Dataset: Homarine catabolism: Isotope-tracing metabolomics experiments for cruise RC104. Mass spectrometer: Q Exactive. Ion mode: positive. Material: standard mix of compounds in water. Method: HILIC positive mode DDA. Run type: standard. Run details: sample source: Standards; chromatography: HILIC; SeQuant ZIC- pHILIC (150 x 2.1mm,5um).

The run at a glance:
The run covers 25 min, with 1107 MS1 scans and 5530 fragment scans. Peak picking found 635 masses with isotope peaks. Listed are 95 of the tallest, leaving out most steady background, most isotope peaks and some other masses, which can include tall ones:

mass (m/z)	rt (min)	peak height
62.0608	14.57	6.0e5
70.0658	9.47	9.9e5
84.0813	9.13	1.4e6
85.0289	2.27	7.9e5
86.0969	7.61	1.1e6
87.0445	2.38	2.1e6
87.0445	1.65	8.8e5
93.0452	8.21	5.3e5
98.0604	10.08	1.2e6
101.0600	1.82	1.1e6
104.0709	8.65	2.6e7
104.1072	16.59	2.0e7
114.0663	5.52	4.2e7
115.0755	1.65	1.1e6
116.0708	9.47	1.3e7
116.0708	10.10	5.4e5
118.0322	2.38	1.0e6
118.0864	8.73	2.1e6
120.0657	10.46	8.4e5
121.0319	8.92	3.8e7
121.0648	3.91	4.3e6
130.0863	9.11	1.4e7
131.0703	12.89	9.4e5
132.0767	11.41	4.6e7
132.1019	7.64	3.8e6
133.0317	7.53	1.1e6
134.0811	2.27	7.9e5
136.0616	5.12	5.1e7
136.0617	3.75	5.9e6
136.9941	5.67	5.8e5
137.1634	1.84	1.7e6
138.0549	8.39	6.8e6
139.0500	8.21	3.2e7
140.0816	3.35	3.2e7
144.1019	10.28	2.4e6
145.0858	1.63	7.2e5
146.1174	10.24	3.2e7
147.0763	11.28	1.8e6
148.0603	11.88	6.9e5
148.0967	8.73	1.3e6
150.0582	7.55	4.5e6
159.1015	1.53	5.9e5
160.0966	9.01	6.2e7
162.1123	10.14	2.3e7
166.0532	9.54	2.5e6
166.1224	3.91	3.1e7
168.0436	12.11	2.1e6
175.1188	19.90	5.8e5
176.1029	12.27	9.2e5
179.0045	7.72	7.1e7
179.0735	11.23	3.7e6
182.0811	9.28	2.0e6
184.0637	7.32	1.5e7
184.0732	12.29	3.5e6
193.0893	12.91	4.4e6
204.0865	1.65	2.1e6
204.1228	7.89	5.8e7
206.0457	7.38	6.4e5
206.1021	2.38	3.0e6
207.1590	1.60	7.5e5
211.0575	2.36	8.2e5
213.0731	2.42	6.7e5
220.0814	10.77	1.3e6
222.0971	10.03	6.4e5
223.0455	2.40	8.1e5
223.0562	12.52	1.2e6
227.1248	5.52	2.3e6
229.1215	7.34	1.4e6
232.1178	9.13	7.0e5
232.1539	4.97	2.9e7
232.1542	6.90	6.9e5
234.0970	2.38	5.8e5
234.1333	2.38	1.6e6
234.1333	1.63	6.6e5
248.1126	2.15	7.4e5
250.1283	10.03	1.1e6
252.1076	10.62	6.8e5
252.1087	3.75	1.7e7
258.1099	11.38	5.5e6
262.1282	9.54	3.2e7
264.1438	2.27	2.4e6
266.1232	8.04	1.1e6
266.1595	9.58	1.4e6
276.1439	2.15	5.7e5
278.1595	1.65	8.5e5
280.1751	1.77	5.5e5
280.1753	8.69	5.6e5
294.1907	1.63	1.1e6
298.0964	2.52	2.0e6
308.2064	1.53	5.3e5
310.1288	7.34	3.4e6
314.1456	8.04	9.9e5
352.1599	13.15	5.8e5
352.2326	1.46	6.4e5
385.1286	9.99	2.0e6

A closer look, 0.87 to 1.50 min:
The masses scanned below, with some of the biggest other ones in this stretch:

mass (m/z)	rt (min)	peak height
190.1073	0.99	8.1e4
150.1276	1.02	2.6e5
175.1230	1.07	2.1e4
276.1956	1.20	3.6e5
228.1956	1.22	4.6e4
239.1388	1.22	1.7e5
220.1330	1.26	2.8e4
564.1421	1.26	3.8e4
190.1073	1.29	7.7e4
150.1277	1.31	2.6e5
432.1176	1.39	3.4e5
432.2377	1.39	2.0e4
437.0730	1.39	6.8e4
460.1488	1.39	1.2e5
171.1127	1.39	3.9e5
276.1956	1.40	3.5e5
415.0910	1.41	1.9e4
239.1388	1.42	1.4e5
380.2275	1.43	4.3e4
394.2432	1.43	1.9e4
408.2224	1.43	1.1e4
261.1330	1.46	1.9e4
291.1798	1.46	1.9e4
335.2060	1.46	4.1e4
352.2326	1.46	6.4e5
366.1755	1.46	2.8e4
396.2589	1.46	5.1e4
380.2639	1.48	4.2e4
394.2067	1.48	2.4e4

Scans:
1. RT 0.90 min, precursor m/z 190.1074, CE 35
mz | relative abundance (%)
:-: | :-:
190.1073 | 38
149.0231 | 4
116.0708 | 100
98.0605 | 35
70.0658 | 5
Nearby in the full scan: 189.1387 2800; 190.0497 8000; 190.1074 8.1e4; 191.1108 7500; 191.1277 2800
Ion formula C8H16NO4+; adduct and structure open. (p = 1.00) Class: Carboxylic acids and derivatives.

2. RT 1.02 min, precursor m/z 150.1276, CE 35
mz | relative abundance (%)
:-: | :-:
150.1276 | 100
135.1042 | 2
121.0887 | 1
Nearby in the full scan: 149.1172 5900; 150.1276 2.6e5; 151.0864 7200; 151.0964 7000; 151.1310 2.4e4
Ion formula C10H16N+; adduct and structure open. (p = 1.00)

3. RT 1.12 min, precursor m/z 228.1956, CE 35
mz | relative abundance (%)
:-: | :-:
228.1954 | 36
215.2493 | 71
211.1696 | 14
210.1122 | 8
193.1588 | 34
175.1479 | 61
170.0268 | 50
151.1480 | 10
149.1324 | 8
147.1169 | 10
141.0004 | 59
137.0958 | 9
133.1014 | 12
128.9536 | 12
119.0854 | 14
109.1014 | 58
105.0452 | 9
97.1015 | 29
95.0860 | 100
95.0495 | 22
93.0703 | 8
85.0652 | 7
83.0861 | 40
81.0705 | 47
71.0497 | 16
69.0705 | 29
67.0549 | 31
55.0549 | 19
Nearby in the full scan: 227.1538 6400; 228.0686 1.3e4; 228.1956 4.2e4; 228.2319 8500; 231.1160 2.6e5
Ion formula C13H26NO2+; adduct and structure open. (p = 1.00)

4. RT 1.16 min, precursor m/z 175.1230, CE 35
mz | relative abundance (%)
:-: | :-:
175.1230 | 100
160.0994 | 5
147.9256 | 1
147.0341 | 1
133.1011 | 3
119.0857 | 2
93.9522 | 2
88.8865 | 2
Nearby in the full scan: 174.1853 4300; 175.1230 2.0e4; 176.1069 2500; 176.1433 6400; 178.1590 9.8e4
Ion formula C11H15N2+; adduct and structure open. (p = 0.99)

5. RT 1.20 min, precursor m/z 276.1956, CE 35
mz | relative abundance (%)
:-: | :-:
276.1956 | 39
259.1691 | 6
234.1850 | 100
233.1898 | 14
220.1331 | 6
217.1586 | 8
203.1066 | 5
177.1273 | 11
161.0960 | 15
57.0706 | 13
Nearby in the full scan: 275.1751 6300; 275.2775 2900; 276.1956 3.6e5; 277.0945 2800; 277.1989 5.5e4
Ion formula C17H26NO2+; adduct and structure open. (p = 0.93).
Candidates for C17H25NO2 [M+H]+, with the chance of each: CC(C)(C)c1cc(C2CC(=O)N2)cc(C(C)(C)C)c1O (in silico) (10%); 3-(3,5-ditert-butyl-2-hydroxyphenyl)prop-2-enamide, CC(C)(C)c1cc(C=CC(N)=O)c(O)c(C(C)(C)C)c1 (3%); none of these (87%)

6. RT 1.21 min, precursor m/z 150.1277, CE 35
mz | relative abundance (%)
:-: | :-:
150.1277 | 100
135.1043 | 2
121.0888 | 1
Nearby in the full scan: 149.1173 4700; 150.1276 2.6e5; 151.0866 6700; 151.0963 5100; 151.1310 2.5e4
Ion formula C10H16N+; adduct and structure open. (p = 1.00)

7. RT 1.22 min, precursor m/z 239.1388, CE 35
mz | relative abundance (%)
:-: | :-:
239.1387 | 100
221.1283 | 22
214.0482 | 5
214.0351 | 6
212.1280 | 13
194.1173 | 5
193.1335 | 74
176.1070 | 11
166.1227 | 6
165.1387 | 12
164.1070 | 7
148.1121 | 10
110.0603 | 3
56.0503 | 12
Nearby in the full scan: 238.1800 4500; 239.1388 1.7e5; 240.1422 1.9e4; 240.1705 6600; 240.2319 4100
Ion formula C12H19N2O3+; adduct and structure open. (p = 0.98). Class: Carboxylic acids and derivatives.
Candidates for C12H18N2O3 [M+H]+, with the chance of each: O=C(O)C1C2CNCC(C2)C2CCCC(=O)N21 (4%); 2-amino-6-(2-formyl-5-methylpyrrol-1-yl)hexanoic acid, Cc1ccc(C=O)n1CCCCC(N)C(=O)O (in silico) (4%); O=C(O)C1CC2(CN1)CC1(CCCC1)NC2=O (3%); none of these (89%)

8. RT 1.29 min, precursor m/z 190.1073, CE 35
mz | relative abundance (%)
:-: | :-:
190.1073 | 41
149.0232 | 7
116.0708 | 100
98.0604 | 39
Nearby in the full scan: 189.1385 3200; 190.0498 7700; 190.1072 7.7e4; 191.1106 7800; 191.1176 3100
Ion formula C8H16NO4+; adduct and structure open. (p = 1.00) Class: Carboxylic acids and derivatives.

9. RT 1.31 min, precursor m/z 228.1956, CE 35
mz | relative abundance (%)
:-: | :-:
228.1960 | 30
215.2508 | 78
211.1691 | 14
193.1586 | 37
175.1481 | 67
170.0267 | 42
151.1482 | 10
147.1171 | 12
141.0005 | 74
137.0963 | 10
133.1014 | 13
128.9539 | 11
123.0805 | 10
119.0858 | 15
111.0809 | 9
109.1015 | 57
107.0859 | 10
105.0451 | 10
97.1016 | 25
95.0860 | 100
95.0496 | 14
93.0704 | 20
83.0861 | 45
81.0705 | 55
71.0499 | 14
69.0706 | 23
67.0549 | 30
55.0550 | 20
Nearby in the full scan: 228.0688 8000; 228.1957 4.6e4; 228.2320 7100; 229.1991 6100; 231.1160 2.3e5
Ion formula C13H26NO2+; adduct and structure open. (p = 1.00)

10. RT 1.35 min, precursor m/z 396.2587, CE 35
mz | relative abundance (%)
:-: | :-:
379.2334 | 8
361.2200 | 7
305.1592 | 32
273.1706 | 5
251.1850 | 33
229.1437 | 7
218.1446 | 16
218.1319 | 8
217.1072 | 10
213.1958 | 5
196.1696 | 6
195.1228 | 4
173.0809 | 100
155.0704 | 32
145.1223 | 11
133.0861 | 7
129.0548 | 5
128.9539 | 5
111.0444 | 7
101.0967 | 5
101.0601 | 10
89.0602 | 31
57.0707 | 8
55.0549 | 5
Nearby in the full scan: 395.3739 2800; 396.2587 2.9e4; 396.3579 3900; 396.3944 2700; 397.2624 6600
[M+NH4]+ of C18H34O8; a weak lead is CCCCOCCOCCOCCOCCOC(=O)CCCCC(=O)O or something close to it. (p = 0.51).
Candidates for C18H34O8 [M+NH4]+, with the chance of each: CCCCOCCOCCOCCOCCOC(=O)CCCCC(=O)O (37%); none of these (63%)

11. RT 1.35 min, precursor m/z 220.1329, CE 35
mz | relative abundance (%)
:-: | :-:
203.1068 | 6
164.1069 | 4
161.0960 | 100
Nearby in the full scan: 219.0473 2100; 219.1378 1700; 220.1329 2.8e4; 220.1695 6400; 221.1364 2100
Ion formula C13H18NO2+; adduct and structure open. (p = 0.98)

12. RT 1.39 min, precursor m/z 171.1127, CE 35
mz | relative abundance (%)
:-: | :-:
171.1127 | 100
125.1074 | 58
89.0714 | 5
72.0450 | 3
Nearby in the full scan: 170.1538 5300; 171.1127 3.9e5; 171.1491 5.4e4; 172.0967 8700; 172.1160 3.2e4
Likely formula C8H14N2O2 ([M+H]+, ion C8H15N2O2+). (p = 0.85) Class: Carboxylic acids and derivatives.

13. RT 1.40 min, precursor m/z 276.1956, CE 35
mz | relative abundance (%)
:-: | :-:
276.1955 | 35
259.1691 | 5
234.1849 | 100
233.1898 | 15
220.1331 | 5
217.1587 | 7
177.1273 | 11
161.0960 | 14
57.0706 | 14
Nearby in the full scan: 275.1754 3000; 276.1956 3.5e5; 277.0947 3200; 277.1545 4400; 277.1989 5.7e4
Losses from the precursor: C2H2O to 234.1849, HNCO to 233.1898. Ion formula C17H26NO2+; adduct and structure open.

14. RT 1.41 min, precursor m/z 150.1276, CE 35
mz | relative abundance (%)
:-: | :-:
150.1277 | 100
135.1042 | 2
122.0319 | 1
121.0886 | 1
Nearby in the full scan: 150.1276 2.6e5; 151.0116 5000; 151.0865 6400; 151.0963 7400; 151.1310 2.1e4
Ion formula C10H16N+; adduct and structure open. (p = 1.00)

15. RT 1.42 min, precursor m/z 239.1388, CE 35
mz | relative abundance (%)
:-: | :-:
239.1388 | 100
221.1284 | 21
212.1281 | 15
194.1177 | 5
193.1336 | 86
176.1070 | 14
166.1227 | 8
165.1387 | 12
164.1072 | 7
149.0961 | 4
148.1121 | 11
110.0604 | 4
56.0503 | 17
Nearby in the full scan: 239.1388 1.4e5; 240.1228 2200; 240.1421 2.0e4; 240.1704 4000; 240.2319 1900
Ion formula C12H19N2O3+; adduct and structure open. (p = 0.98). Class: Carboxylic acids and derivatives.
Candidates for C12H18N2O3 [M+H]+, with the chance of each: O=C(O)C1C2CNCC(C2)C2CCCC(=O)N21 (4%); 2-amino-6-(2-formyl-5-methylpyrrol-1-yl)hexanoic acid, Cc1ccc(C=O)n1CCCCC(N)C(=O)O (in silico) (4%); O=C(O)C1CC2(CN1)CC1(CCCC1)NC2=O (3%); none of these (89%)

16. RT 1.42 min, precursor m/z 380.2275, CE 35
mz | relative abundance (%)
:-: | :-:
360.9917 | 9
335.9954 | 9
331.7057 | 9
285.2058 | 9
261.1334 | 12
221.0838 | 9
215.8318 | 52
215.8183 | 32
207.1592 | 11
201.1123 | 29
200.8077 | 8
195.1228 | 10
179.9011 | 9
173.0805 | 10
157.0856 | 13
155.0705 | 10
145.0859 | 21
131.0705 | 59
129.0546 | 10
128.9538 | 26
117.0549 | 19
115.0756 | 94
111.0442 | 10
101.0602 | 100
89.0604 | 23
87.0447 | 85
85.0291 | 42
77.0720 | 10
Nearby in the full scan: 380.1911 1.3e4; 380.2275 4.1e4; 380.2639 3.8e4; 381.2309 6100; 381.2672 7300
Likely formula C17H30O8 ([M+NH4]+, ion C17H34NO8+). (p = 0.76) The spectrum may be mixed.

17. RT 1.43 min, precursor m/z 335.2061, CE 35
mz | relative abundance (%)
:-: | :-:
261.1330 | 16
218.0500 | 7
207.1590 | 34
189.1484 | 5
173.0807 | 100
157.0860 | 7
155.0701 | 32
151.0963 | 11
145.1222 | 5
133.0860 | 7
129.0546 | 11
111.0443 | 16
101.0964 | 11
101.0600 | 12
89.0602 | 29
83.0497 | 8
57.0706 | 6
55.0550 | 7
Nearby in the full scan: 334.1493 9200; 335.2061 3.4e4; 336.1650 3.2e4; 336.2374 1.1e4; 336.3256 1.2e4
[M+H]+ of C16H30O7; a weak lead is 6-[2-[2-(2-butoxyethoxy)ethoxy]ethoxy]-6-oxohexanoic acid, CCCCOCCOCCOCCOC(=O)CCCCC(=O)O or something close to it. (p = 0.51).
Candidates for C16H30O7 [M+H]+, with the chance of each: 6-[2-[2-(2-butoxyethoxy)ethoxy]ethoxy]-6-oxohexanoic acid, CCCCOCCOCCOCCOC(=O)CCCCC(=O)O (42%); none of these (58%)

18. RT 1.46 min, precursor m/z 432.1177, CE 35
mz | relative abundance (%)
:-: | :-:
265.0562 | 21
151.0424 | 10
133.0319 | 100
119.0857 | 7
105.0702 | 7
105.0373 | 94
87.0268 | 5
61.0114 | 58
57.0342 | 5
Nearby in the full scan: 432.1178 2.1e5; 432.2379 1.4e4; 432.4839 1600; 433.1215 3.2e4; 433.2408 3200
By mass alone: 119.0857 C9H11+, 105.0702 C8H9+. No confident formula. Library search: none.

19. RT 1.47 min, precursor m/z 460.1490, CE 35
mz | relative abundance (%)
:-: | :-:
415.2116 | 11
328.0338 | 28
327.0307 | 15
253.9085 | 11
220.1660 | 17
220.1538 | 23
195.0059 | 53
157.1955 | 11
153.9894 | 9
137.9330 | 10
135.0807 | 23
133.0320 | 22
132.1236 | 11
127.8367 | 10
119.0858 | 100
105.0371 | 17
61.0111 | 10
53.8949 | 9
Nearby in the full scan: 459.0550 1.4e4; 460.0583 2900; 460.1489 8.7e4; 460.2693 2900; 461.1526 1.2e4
By mass alone: 157.1955 C11H25+, 135.0807 C9H11O+, 119.0858 C9H11+. No confident formula. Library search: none.

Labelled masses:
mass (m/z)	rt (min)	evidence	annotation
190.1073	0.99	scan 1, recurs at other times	C8H16NO4+ (perhaps background, or a peak's tail)
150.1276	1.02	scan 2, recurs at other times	C10H16N+ (perhaps background, or a peak's tail)
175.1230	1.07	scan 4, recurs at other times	C11H15N2+ (perhaps background, or a peak's tail)
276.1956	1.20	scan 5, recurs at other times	C17H26NO2+ (perhaps background, or a peak's tail)
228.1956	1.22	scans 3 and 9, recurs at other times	C13H26NO2+ (perhaps background, or a peak's tail)
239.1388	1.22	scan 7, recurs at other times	C12H19N2O3+ (perhaps background, or a peak's tail)
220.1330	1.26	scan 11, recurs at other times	C13H18NO2+ (perhaps background, or a peak's tail)
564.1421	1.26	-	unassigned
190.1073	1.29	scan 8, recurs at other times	C8H16NO4+ (perhaps background, or a peak's tail)
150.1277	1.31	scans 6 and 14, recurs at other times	C10H16N+ (perhaps background, or a peak's tail)
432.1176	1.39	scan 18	unassigned
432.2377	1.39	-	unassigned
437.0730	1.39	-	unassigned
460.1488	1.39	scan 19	unassigned
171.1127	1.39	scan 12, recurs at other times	probably C8H14N2O2 [M+H]+ (perhaps background, or a peak's tail)
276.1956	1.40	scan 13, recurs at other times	probably C17H26NO2+ (perhaps background, or a peak's tail)
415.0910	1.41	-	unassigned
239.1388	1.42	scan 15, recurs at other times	C12H19N2O3+ (perhaps background, or a peak's tail)
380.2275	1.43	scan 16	probably C17H30O8 [M+NH4]+ (the spectrum may be mixed)
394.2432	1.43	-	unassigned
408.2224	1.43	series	likely a PEG-type polymer or detergent, one of a series with steps of C2H4O
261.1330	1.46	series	likely a PEG-type polymer or detergent, one of a series with steps of C2H4O
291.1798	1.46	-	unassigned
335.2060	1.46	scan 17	tentatively 6-[2-[2-(2-butoxyethoxy)ethoxy]ethoxy]-6-oxohexanoic acid or an isomer, C16H30O7 [M+H]+, usually a lab contaminant
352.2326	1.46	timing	probably [M+NH4]+ of the molecule that gives 335.2060 (C16H30O7), usually a lab contaminant
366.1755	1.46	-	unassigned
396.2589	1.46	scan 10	tentatively CCCCOCCOCCOCCOCCOC(=O)CCCCC(=O)O or an isomer, C18H34O8 [M+NH4]+, usually a lab contaminant
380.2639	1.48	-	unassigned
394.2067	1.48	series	likely a PEG-type polymer or detergent, one of a series with steps of C2H4O

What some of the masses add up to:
- At 1.46 min, 2 masses probably come from one molecule, tentatively 6-[2-[2-(2-butoxyethoxy)ethoxy]ethoxy]-6-oxohexanoic acid or an isomer (C16H30O7), usually a lab contaminant: 335.2060 [M+H]+ and 352.2326 [M+NH4]+.